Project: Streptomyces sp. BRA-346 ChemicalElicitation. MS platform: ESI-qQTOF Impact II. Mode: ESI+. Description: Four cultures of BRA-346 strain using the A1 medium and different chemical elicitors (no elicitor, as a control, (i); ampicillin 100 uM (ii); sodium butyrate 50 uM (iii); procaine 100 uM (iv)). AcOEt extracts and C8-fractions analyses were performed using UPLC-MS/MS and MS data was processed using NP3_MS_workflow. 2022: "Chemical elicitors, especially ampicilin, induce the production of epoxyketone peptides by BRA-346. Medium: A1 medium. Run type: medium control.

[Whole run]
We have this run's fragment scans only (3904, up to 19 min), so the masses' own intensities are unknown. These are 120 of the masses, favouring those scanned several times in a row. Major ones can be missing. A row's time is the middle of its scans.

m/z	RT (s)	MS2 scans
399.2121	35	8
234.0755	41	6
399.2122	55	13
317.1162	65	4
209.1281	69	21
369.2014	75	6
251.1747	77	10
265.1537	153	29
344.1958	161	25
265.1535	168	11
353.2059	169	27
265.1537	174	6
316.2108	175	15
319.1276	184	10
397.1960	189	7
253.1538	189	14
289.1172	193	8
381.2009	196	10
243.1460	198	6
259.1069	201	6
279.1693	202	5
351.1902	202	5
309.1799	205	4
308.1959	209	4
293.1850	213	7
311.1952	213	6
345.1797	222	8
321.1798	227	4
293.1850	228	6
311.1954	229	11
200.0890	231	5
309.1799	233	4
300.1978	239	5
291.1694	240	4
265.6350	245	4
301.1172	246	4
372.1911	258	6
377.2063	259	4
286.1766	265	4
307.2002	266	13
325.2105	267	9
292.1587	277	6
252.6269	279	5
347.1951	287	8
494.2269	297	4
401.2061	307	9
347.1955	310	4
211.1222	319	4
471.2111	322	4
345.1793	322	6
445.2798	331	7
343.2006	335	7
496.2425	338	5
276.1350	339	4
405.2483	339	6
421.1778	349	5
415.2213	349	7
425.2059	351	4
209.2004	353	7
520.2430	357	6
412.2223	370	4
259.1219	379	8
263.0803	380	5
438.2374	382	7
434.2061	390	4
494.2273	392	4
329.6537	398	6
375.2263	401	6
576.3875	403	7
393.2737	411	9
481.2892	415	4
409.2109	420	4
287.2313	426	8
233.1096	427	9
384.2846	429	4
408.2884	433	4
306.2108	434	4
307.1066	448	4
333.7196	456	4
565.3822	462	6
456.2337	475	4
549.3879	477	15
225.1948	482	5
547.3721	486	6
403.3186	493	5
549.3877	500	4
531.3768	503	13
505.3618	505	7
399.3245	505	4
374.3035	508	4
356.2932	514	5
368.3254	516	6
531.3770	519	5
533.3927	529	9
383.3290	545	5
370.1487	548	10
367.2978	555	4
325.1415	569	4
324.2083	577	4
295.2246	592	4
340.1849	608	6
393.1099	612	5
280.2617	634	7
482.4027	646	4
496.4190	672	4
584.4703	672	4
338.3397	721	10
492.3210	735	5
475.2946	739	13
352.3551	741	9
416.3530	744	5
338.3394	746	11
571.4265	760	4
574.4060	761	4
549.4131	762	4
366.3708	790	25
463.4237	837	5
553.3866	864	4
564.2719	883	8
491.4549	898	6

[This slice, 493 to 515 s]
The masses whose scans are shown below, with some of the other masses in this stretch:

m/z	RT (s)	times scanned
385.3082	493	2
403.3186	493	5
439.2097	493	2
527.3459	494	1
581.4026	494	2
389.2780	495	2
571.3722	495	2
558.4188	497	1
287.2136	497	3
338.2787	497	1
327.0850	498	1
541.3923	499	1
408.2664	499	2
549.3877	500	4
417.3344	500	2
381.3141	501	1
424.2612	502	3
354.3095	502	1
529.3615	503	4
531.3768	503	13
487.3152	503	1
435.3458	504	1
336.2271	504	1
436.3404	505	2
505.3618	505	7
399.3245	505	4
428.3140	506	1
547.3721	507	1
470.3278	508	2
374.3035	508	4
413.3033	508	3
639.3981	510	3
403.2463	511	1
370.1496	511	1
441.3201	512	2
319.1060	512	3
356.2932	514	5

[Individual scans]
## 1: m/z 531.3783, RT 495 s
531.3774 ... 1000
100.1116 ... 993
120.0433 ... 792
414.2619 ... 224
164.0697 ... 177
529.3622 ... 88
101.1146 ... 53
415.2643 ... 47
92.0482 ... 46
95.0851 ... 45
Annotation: Best ion formula, uncertain: C31H51N2O5+. Confidence 0.67. Class: Benzene and substituted derivatives.
Peak formulas, by exact mass: 531.3774 C31H51N2O5+ (precursor) | 414.2619 C25H36NO4+ (C6H15NO lost) | 164.0697 C9H10NO2+ | 100.1116 C6H14N+ | 95.0851 C7H11+ | 92.0482 C6H6N+

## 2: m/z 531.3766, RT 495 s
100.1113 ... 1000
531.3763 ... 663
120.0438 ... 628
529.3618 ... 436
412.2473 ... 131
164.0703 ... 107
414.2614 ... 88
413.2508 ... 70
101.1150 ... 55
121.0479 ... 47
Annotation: Best ion formula, uncertain: C31H51N2O5+. Confidence 0.67. Class: Benzene and substituted derivatives.
Peak formulas, by exact mass: 531.3763 C31H51N2O5+ (precursor) | 414.2614 C25H36NO4+ (C6H15NO lost) | 164.0703 C9H10NO2+ | 100.1113 C6H14N+

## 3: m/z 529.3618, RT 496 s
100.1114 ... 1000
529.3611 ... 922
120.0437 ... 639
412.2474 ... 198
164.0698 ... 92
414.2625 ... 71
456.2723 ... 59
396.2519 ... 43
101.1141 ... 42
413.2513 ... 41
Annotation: Likely formula C31H48N2O5 ([M+H]+, ion C31H49N2O5+). Confidence 0.82.
Peak formulas, by exact mass: 529.3611 C31H49N2O5+ (precursor) | 456.2723 C27H38NO5+ (C4H11N lost) | 414.2625 C25H36NO4+ (C6H13NO lost) | 412.2474 C25H34NO4+ (C6H15NO lost) | 396.2519 C25H34NO3+ (C6H15NO2 lost) | 164.0698 C9H10NO2+ | 100.1114 C6H14N+

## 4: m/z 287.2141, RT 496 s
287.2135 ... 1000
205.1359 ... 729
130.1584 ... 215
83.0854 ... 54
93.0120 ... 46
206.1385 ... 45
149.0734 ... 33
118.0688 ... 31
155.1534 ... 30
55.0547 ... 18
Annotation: Tentative formulas, best first: C15H31N2OS+ 0.69. The first would be C15H30N2OS as [M+H]+. If C15H31N2OS+: assigned ions: 205.1359 C9H21N2OS+, 155.1534 C9H19N2+, 149.0734 C5H13N2OS+, 130.1584 C8H20N+, 118.0688 C5H12NS+, 83.0854 C6H11+. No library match.

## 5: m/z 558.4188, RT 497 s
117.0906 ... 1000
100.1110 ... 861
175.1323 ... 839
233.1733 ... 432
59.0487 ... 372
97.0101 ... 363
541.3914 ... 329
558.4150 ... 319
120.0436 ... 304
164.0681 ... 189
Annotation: Best ion formula, uncertain: C27H60NO10+. Confidence 0.59. Class: Organooxygen compounds.
Peak formulas, by exact mass: 558.4150 C27H60NO10+ (precursor) | 541.3914 C27H57O10+ (NH3 lost) | 233.1733 C12H25O4+ | 175.1323 C9H19O3+ | 117.0906 C6H13O2+ | 59.0487 C3H7O+

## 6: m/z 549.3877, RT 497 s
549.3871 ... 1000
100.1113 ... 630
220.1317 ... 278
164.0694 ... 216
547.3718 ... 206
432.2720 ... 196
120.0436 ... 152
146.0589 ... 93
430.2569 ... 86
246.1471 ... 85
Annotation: Composition C31H53N2O6+; not identified further. Confidence 0.93.
Peak formulas, by exact mass: 549.3871 C31H53N2O6+ (precursor) | 432.2720 C25H38NO5+ (C6H15NO lost) | 246.1471 C15H20NO2+ | 220.1317 C13H18NO2+ | 164.0694 C9H10NO2+ | 146.0589 C9H8NO+ | 100.1113 C6H14N+

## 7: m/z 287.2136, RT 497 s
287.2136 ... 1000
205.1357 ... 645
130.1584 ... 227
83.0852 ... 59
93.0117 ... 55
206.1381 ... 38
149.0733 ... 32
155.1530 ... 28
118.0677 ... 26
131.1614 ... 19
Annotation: Tentative formulas, best first: C15H31N2OS+ 0.78. The first would be C15H30N2OS as [M+H]+. If C15H31N2OS+: fragments: 205.1357 C9H21N2OS+, 155.1530 C9H19N2+, 149.0733 C5H13N2OS+, 130.1584 C8H20N+, 118.0677 C5H12NS+, 83.0852 C6H11+. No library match.

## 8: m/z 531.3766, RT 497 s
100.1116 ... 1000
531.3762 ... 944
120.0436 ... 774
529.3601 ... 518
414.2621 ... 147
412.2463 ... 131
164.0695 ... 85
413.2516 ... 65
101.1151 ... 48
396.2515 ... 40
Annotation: Best ion formula, uncertain: C31H51N2O5+. Confidence 0.67.
Peak formulas, by exact mass: 531.3762 C31H51N2O5+ (precursor) | 414.2621 C25H36NO4+ (C6H15NO lost) | 164.0695 C9H10NO2+ | 100.1116 C6H14N+

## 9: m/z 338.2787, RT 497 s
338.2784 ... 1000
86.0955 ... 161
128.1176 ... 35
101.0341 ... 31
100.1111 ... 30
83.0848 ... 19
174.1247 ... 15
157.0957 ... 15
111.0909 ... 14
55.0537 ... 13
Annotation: Tentative formulas, best first: C19H36N3O2+ 0.63. The first would be C19H35N3O2 as [M+H]+. If C19H36N3O2+: assigned product ions: 157.0957 C7H13N2O2+, 128.1176 C6H14N3+, 111.0909 C6H11N2+, 101.0341 C3H5N2O2+, 100.1111 C6H14N+, 86.0955 C5H12N+, 83.0848 C6H11+, 55.0537 C4H7+. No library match.

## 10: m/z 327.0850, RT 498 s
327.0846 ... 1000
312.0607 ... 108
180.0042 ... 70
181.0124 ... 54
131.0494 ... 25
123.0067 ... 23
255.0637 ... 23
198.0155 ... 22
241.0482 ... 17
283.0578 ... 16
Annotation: [M+H]+ of C18H14O6; a weak lead is Tlatlancuayin, COc1ccccc1-c1coc2cc3c(c(OC)c2c1=O)OCO3 or something close to it. Confidence 0.51.
Chance of each structure for C18H14O6 [M+H]+: Tlatlancuayin, COc1ccccc1-c1coc2cc3c(c(OC)c2c1=O)OCO3: 0.17 | COc1cccc(-c2coc3cc4c(c(OC)c3c2=O)OCO4)c1 (in silico): 0.07 | none of these: 0.76
Peak formulas, by exact mass: 327.0846 C18H15O6+ (precursor) | 283.0578 C16H11O5+ (C2H4O lost) | 255.0637 C15H11O4+ (C3H4O2 lost) | 241.0482 C14H9O4+ (C4H6O2 lost) | 181.0124 C8H5O5+ (C10H10O lost) | 131.0494 C9H7O+ (C9H8O5 lost)

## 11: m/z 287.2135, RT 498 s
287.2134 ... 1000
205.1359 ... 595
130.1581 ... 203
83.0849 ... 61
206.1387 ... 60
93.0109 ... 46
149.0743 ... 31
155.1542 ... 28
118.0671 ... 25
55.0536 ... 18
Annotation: Low-mass fragments fit 130.1581 C8H20N+, 83.0849 C6H11+. Tentative formulas, best first: C15H31N2OS+ 0.49. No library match.

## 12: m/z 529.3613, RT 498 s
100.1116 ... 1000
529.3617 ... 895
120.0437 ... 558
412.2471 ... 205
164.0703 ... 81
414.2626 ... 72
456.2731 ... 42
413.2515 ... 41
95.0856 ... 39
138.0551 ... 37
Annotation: Likely formula C31H48N2O5 ([M+H]+, ion C31H49N2O5+). Confidence 0.82.
Peak formulas, by exact mass: 529.3617 C31H49N2O5+ (precursor) | 456.2731 C27H38NO5+ (C4H11N lost) | 414.2626 C25H36NO4+ (C6H13NO lost) | 412.2471 C25H34NO4+ (C6H15NO lost) | 164.0703 C9H10NO2+ | 100.1116 C6H14N+

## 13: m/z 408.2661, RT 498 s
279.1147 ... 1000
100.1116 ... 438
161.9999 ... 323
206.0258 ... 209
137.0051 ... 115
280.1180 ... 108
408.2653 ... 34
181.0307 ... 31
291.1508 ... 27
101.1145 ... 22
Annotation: Low-mass fragments fit 100.1116 C6H14N+. Tentative formulas, best first: C22H38N3O2S+ 0.19. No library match.

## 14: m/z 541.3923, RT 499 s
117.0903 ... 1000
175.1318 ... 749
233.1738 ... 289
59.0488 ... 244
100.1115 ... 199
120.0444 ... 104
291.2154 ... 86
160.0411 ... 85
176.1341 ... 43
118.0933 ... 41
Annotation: Tentatively PPG (9), CC(O)COC(C)COC(C)COC(C)COC(C)COC(C)COC(C)COC(C)COC(C)CO (C27H56O10, [M+H]+). Confidence 0.63. Class: Organooxygen compounds.
Chance of each structure for C27H56O10 [M+H]+: PPG (9), CC(O)COC(C)COC(C)COC(C)COC(C)COC(C)COC(C)COC(C)COC(C)CO: 0.63 | none of these: 0.37
Peak formulas, by exact mass: 291.2154 C15H31O5+ | 233.1738 C12H25O4+ | 175.1318 C9H19O3+ | 117.0903 C6H13O2+ | 59.0488 C3H7O+

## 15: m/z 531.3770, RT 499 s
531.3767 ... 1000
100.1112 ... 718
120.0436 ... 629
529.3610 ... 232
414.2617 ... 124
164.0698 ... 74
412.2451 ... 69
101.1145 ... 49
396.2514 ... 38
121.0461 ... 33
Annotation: Best ion formula, uncertain: C31H51N2O5+. Confidence 0.67.
Peak formulas, by exact mass: 531.3767 C31H51N2O5+ (precursor) | 414.2617 C25H36NO4+ (C6H15NO lost) | 164.0698 C9H10NO2+ | 100.1112 C6H14N+

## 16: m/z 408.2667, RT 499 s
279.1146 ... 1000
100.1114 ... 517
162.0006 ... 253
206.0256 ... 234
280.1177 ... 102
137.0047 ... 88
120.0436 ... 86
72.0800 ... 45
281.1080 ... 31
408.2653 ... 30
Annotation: Low-mass fragments fit 100.1114 C6H14N+. Tentative formulas, best first: C22H38N3O2S+ 0.11. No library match.

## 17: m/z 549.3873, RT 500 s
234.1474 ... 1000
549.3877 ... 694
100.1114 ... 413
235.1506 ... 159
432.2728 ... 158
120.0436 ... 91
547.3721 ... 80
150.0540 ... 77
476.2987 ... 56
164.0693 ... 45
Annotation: Likely formula C31H52N2O6 ([M+H]+, ion C31H53N2O6+). Confidence 0.76.
Peak formulas, by exact mass: 549.3877 C31H53N2O6+ (precursor) | 476.2987 C27H42NO6+ (C4H11N lost) | 432.2728 C25H38NO5+ (C6H15NO lost) | 234.1474 C14H20NO2+ | 164.0693 C9H10NO2+ | 150.0540 C8H8NO2+ | 100.1114 C6H14N+

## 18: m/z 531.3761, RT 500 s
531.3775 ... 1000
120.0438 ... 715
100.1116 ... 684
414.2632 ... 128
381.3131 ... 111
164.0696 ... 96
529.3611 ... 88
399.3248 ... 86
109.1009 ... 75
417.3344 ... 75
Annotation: Best ion formula, uncertain: C31H51N2O5+. Confidence 0.67. Class: Benzene and substituted derivatives.
Peak formulas, by exact mass: 531.3775 C31H51N2O5+ (precursor) | 417.3344 C27H45O3+ (C4H6N2O2 lost) | 414.2632 C25H36NO4+ (C6H15NO lost) | 399.3248 C27H43O2+ (C4H8N2O3 lost) | 381.3131 C27H41O+ (C4H10N2O4 lost) | 164.0696 C9H10NO2+ | 109.1009 C8H13+ | 100.1116 C6H14N+

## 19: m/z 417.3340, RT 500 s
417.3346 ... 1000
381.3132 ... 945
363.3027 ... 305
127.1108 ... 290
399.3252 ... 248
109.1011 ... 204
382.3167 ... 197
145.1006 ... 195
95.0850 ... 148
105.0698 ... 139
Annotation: Composition C27H45O3+; not identified further. Confidence 1.00. Class: Steroids and steroid derivatives.
Peak formulas, by exact mass: 417.3346 C27H45O3+ (precursor) | 399.3252 C27H43O2+ (H2O lost) | 381.3132 C27H41O+ (2 H2O lost) | 363.3027 C27H39+ (3 H2O lost) | 145.1006 C11H13+ | 127.1108 C8H15O+ | 109.1011 C8H13+ | 105.0698 C8H9+ | 95.0850 C7H11+

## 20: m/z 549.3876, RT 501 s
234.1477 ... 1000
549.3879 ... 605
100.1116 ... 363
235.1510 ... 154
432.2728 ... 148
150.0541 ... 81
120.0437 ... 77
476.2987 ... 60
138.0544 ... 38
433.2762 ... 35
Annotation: Likely formula C31H52N2O6 ([M+H]+, ion C31H53N2O6+). Confidence 0.76.
Peak formulas, by exact mass: 549.3879 C31H53N2O6+ (precursor) | 476.2987 C27H42NO6+ (C4H11N lost) | 432.2728 C25H38NO5+ (C6H15NO lost) | 234.1477 C14H20NO2+ | 150.0541 C8H8NO2+ | 100.1116 C6H14N+

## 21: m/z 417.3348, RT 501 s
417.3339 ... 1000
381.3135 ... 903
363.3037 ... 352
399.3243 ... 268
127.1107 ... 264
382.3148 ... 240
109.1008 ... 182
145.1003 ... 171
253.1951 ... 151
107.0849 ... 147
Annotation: Composition C27H45O3+; not identified further. Confidence 1.00. Class: Steroids and steroid derivatives.
Peak formulas, by exact mass: 417.3339 C27H45O3+ (precursor) | 399.3243 C27H43O2+ (H2O lost) | 381.3135 C27H41O+ (2 H2O lost) | 363.3037 C27H39+ (3 H2O lost) | 145.1003 C11H13+ | 127.1107 C8H15O+ | 109.1008 C8H13+ | 107.0849 C8H11+

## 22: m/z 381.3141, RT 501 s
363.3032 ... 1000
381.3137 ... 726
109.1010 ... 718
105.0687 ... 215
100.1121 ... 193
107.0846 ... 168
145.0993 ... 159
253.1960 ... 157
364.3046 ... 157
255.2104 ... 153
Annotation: Best ion formula, uncertain: C27H41O+. May be an in-source fragment. Confidence 0.86.
Peak formulas, by exact mass: 381.3137 C27H41O+ (precursor) | 363.3032 C27H39+ (H2O lost) | 255.2104 C19H27+ (C8H14O lost) | 145.0993 C11H13+ | 109.1010 C8H13+ | 107.0846 C8H11+ | 105.0687 C8H9+

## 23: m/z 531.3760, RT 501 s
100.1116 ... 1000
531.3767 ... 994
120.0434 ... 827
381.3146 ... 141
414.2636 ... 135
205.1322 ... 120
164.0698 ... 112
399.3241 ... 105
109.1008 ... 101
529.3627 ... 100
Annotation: Best ion formula, uncertain: C31H51N2O5+. Confidence 0.67. Class: Benzene and substituted derivatives.
Peak formulas, by exact mass: 531.3767 C31H51N2O5+ (precursor) | 414.2636 C25H36NO4+ (C6H15NO lost) | 399.3241 C27H43O2+ (C4H8N2O3 lost) | 381.3146 C27H41O+ (C4H10N2O4 lost) | 205.1322 C12H17N2O+ | 164.0698 C9H10NO2+ | 109.1008 C8H13+ | 100.1116 C6H14N+

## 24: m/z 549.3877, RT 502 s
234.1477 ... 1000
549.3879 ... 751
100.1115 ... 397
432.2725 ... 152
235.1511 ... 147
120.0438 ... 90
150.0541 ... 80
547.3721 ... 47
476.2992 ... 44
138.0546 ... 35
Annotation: Likely formula C31H52N2O6 ([M+H]+, ion C31H53N2O6+). Confidence 0.76.
Peak formulas, by exact mass: 549.3879 C31H53N2O6+ (precursor) | 476.2992 C27H42NO6+ (C4H11N lost) | 432.2725 C25H38NO5+ (C6H15NO lost) | 234.1477 C14H20NO2+ | 150.0541 C8H8NO2+ | 100.1115 C6H14N+

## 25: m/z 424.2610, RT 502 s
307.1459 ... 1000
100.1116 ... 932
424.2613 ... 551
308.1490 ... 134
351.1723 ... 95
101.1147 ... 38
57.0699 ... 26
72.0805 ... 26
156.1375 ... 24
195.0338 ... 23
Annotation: Low-mass fragments fit 100.1116 C6H14N+. Tentative formulas, best first: C22H38N3O3S+ 0.17. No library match.

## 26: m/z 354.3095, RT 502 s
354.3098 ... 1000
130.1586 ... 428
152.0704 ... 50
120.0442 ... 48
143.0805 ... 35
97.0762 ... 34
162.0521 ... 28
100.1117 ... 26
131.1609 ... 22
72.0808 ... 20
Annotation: Tentative formulas, best first: C20H40N3O2+ 0.61. The first would be C20H39N3O2 as [M+H]+. If C20H40N3O2+: assigned product ions: 152.0704 C8H10NO2+, 143.0805 C6H11N2O2+, 130.1586 C8H20N+, 100.1117 C6H14N+, 97.0762 C5H9N2+, 72.0808 C4H10N+. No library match.

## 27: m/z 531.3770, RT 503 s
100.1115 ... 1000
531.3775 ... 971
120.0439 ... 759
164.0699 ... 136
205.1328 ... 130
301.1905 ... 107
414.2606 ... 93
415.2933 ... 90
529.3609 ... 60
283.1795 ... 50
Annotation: Best ion formula, uncertain: C31H51N2O5+. Confidence 0.67. Class: Benzene and substituted derivatives.
Peak formulas, by exact mass: 531.3775 C31H51N2O5+ (precursor) | 415.2933 C25H39N2O3+ (C6H12O2 lost) | 414.2606 C25H36NO4+ (C6H15NO lost) | 301.1905 C18H25N2O2+ | 283.1795 C18H23N2O+ | 205.1328 C12H17N2O+ | 164.0699 C9H10NO2+ | 100.1115 C6H14N+

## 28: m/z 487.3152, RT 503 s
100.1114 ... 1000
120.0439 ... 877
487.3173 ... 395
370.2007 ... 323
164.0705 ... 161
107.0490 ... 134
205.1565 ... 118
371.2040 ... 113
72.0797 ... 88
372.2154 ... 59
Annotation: Tentatively fenoxedil, CCCCOc1ccc(OCC(=O)N(CCN(CC)CC)c2cc(OCC)ccc2OCC)cc1 (C28H42N2O5, [M+H]+). Confidence 0.59.
Chance of each structure for C28H42N2O5 [M+H]+: fenoxedil, CCCCOc1ccc(OCC(=O)N(CCN(CC)CC)c2cc(OCC)ccc2OCC)cc1: 0.59 | none of these: 0.41
Peak formulas, by exact mass: 487.3173 C28H43N2O5+ (precursor) | 372.2154 C22H30NO4+ (C6H13NO lost) | 370.2007 C22H28NO4+ (C6H15NO lost) | 205.1565 C14H21O+ | 164.0705 C9H10NO2+ | 107.0490 C7H7O+ | 100.1114 C6H14N+ | 72.0797 C4H10N+

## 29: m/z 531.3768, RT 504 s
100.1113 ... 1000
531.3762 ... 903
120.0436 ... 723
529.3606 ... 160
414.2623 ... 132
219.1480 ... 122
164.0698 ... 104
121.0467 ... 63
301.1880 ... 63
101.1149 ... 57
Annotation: Best ion formula, uncertain: C31H51N2O5+. Confidence 0.67. Class: Benzene and substituted derivatives.
Peak formulas, by exact mass: 531.3762 C31H51N2O5+ (precursor) | 414.2623 C25H36NO4+ (C6H15NO lost) | 301.1880 C18H25N2O2+ | 219.1480 C13H19N2O+ | 164.0698 C9H10NO2+ | 100.1113 C6H14N+

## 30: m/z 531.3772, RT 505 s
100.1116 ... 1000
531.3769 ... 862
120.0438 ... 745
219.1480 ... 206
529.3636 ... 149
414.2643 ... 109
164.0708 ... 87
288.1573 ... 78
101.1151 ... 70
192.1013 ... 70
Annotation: Best ion formula, uncertain: C31H51N2O5+. Confidence 0.67. Class: Benzene and substituted derivatives.
Peak formulas, by exact mass: 531.3769 C31H51N2O5+ (precursor) | 288.1573 C17H22NO3+ | 219.1480 C13H19N2O+ | 192.1013 C11H14NO2+ | 164.0708 C9H10NO2+ | 100.1116 C6H14N+

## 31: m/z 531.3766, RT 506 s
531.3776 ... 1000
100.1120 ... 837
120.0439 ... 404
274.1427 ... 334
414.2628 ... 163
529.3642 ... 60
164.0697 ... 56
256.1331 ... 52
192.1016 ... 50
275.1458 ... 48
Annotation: Best ion formula, uncertain: C31H51N2O5+. Confidence 0.67. Class: Benzene and substituted derivatives.
Peak formulas, by exact mass: 531.3776 C31H51N2O5+ (precursor) | 414.2628 C25H36NO4+ (C6H15NO lost) | 274.1427 C16H20NO3+ | 256.1331 C16H18NO2+ | 192.1016 C11H14NO2+ | 164.0697 C9H10NO2+ | 100.1120 C6H14N+

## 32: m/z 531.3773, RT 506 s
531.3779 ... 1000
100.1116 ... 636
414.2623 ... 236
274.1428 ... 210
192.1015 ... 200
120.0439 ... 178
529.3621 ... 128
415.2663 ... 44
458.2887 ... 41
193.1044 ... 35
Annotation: Best ion formula, uncertain: C31H51N2O5+. Confidence 0.67. Class: Benzene and substituted derivatives.
Peak formulas, by exact mass: 531.3779 C31H51N2O5+ (precursor) | 458.2887 C27H40NO5+ (C4H11N lost) | 414.2623 C25H36NO4+ (C6H15NO lost) | 274.1428 C16H20NO3+ | 192.1015 C11H14NO2+ | 100.1116 C6H14N+

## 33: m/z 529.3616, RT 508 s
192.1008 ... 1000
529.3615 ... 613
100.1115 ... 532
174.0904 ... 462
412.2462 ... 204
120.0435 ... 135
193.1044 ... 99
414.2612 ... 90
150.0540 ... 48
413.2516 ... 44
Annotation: Best ion formula, uncertain: C31H49N2O5+. Confidence 0.76.
Peak formulas, by exact mass: 529.3615 C31H49N2O5+ (precursor) | 414.2612 C25H36NO4+ (C6H13NO lost) | 412.2462 C25H34NO4+ (C6H15NO lost) | 192.1008 C11H14NO2+ | 174.0904 C11H12NO+ | 150.0540 C8H8NO2+ | 100.1115 C6H14N+

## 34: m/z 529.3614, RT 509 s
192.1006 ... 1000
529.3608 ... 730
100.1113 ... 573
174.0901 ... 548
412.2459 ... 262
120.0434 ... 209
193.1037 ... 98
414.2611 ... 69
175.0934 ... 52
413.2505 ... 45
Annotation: Best ion formula, uncertain: C31H49N2O5+. Confidence 0.76.
Peak formulas, by exact mass: 529.3608 C31H49N2O5+ (precursor) | 414.2611 C25H36NO4+ (C6H13NO lost) | 412.2459 C25H34NO4+ (C6H15NO lost) | 192.1006 C11H14NO2+ | 174.0901 C11H12NO+ | 100.1113 C6H14N+

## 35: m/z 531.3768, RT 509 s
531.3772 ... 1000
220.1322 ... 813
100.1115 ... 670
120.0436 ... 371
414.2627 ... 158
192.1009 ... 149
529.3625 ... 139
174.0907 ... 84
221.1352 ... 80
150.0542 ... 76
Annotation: Likely formula C31H50N2O5 ([M+H]+, ion C31H51N2O5+). Confidence 0.74. Class: Benzene and substituted derivatives. A better scan would help confirm this.
Peak formulas, by exact mass: 531.3772 C31H51N2O5+ (precursor) | 414.2627 C25H36NO4+ (C6H15NO lost) | 220.1322 C13H18NO2+ | 192.1009 C11H14NO2+ | 174.0907 C11H12NO+ | 150.0542 C8H8NO2+ | 100.1115 C6H14N+

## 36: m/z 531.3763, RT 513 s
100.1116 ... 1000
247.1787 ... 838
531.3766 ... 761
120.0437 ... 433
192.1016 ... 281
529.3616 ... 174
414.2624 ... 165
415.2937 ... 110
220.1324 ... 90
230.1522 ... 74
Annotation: Best ion formula, uncertain: C31H51N2O5+. Confidence 0.59.
Peak formulas, by exact mass: 531.3766 C31H51N2O5+ (precursor) | 415.2937 C25H39N2O3+ (C6H12O2 lost) | 414.2624 C25H36NO4+ (C6H15NO lost) | 247.1787 C15H23N2O+ | 230.1522 C15H20NO+ | 220.1324 C13H18NO2+ | 192.1016 C11H14NO2+ | 100.1116 C6H14N+

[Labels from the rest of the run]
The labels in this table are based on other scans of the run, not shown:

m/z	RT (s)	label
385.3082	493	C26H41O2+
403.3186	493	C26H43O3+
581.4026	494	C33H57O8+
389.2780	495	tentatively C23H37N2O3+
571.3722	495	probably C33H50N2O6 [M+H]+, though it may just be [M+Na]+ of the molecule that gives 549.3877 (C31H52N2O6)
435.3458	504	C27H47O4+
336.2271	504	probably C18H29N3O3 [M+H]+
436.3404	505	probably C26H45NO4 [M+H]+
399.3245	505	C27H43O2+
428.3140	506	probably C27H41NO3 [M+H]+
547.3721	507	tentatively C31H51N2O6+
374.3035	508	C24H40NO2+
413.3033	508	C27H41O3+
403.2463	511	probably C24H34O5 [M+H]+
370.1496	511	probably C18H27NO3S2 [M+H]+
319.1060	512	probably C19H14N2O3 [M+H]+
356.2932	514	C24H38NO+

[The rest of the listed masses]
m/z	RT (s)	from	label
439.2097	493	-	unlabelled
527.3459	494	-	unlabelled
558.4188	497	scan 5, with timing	probably [M+NH4]+ of the molecule that gives 541.3923 (tentatively PPG (9)), usually a lab contaminant
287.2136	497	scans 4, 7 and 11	unlabelled
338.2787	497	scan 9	unlabelled
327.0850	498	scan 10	tentatively Tlatlancuayin or an isomer, C18H14O6 [M+H]+
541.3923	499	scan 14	tentatively PPG (9), C27H56O10 [M+H]+, usually a lab contaminant
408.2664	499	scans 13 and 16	unlabelled
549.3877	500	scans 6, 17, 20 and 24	probably C31H52N2O6 [M+H]+
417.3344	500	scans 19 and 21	C27H45O3+
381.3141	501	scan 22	tentatively C27H41O+
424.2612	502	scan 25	unlabelled
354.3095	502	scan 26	unlabelled
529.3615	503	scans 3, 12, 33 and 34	probably C31H48N2O5 [M+H]+
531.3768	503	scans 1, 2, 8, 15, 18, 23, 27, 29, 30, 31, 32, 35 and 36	probably C31H50N2O5 [M+H]+
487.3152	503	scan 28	tentatively fenoxedil, C28H42N2O5 [M+H]+
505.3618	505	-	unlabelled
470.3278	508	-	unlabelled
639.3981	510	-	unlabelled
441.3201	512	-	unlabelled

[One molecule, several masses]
- At 499 s, 2 masses probably come from one molecule, tentatively PPG (9) (C27H56O10), usually a lab contaminant: 541.3923 [M+H]+ and 558.4188 [M+NH4]+.